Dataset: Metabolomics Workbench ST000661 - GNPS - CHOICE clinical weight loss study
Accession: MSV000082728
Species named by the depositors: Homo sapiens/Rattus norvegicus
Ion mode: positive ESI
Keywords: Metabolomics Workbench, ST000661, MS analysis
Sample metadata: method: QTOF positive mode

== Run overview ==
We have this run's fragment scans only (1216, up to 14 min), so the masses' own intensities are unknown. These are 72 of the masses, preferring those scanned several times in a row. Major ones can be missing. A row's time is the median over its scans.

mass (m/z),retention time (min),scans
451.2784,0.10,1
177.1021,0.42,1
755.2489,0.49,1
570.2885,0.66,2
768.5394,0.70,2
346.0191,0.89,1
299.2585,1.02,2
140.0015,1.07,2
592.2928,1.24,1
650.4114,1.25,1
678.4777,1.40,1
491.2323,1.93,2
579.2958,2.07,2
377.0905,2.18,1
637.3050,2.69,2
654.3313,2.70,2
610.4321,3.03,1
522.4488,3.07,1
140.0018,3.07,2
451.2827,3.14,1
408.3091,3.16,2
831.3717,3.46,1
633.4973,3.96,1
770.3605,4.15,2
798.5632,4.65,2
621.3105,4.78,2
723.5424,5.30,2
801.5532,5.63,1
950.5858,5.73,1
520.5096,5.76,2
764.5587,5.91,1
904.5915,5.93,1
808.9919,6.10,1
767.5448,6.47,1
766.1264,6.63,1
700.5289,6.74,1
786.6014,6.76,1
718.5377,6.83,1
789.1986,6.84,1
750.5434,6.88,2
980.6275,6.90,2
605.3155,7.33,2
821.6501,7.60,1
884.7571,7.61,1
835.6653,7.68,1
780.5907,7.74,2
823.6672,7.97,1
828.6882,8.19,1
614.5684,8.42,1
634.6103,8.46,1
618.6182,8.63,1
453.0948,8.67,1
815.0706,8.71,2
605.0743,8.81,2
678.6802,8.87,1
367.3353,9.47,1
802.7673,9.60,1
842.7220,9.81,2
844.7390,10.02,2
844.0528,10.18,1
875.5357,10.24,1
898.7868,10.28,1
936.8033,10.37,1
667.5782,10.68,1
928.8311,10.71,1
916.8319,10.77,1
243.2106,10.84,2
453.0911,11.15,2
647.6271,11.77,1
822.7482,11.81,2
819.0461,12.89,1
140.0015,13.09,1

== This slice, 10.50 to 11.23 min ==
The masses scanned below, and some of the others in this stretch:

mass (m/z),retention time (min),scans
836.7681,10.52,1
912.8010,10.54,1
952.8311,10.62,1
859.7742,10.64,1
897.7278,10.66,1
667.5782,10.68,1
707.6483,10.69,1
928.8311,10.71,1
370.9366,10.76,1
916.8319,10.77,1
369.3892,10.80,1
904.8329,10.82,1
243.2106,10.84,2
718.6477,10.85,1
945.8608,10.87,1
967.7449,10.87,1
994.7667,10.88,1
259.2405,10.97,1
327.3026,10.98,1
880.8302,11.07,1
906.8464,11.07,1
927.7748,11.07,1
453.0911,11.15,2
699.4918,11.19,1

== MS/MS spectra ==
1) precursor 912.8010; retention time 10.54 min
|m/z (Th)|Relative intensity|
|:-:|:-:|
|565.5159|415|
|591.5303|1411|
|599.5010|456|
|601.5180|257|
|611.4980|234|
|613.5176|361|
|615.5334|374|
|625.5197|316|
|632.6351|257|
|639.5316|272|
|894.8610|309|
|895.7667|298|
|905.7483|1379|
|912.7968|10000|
Precursor ion composition C58H106NO6+; no structure assigned.

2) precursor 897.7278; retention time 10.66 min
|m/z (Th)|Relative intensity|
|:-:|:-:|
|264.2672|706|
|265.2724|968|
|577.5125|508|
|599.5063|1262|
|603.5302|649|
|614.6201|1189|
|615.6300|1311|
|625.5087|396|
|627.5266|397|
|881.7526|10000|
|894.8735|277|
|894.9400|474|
Ion formula probably C55H102KO6+. Another ion of the same compound would help confirm this.

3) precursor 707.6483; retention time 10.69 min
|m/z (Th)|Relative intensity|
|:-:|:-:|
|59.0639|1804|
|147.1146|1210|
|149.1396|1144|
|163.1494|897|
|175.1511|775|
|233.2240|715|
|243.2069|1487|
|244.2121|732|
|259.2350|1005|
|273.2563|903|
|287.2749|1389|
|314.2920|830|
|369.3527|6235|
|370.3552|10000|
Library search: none. No formula scored well. Fragments with one fitting formula: 163.1494 C12H19+, 149.1396 C5H17N4O+.

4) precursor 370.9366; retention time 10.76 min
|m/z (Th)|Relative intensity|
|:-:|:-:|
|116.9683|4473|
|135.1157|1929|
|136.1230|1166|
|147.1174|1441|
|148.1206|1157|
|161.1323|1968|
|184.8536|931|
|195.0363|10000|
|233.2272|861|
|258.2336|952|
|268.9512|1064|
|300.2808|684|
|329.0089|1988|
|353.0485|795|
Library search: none. No formula scored well. Fragments with one fitting formula: 161.1323 C12H17+, 147.1174 C11H15+.

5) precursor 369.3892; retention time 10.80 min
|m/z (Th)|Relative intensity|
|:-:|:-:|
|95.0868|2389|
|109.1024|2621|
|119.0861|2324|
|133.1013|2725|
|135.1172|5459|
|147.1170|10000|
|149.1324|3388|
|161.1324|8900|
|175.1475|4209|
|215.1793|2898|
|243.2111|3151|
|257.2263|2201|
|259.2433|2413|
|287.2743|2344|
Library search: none. No formula scored well. Fragments with one fitting formula: 161.1324 C12H17+, 149.1324 C11H17+, 147.1170 C11H15+, 135.1172 C10H15+, 133.1013 C10H13+.

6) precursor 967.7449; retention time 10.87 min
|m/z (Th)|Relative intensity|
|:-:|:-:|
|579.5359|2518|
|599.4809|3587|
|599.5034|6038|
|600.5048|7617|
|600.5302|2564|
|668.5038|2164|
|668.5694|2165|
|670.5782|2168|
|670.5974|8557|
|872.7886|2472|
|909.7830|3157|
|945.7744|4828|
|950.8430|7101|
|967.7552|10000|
Ion formula probably C55H104N2O9P+. (p = 0.59)

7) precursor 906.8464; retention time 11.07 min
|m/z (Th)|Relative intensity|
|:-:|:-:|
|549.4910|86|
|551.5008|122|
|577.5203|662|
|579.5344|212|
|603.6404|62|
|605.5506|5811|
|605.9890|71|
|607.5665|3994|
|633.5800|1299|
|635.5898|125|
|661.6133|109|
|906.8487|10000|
Level 3: TG 54:1 | C57H108O6 | [M+NH4]+.

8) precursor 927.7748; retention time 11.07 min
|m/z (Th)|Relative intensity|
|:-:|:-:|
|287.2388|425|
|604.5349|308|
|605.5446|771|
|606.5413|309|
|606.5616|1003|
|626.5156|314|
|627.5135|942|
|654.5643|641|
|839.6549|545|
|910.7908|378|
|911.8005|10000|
Elutes with scan 7, and the two masses fit one molecule, C57H108O6, as [M+NH4]+ there and [M+K]+ here. The ion is then C57H108KO6+.

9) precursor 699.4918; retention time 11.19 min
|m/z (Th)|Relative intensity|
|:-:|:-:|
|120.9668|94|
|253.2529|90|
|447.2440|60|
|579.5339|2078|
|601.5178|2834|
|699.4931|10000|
C37H73NaO8P+; most likely C37H73O8P as [M+Na]+. No structure assigned. (p = 0.85) Class: Glycerophospholipids. A better scan would help confirm this.

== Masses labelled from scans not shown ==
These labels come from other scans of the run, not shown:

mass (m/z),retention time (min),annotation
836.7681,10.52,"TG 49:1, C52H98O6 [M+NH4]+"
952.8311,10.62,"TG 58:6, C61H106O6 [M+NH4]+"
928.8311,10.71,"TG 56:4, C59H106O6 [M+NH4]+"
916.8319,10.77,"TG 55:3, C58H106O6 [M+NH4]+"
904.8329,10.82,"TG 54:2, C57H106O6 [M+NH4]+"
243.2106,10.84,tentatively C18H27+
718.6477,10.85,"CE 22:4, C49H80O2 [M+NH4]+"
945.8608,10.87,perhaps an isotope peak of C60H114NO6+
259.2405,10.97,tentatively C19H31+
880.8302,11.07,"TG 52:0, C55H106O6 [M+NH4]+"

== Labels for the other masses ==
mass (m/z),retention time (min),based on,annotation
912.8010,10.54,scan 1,C58H106NO6+
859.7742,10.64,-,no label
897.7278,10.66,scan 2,tentatively C55H102KO6+
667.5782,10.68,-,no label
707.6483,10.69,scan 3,no label
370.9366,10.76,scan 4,no label
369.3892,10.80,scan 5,no label
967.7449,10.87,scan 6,tentatively C55H104N2O9P+
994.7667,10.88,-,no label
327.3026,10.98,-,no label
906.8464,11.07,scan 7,"TG 54:1, C57H108O6 [M+NH4]+"
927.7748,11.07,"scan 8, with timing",probably [M+K]+ of the molecule that gives 906.8464 (TG 54:1)
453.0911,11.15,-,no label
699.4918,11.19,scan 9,probably C37H73O8P [M+Na]+

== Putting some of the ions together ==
- At 11.07 min, 2 masses probably come from one molecule, TG 54:1 (C57H108O6): 906.8464 [M+NH4]+ and 927.7748 [M+K]+.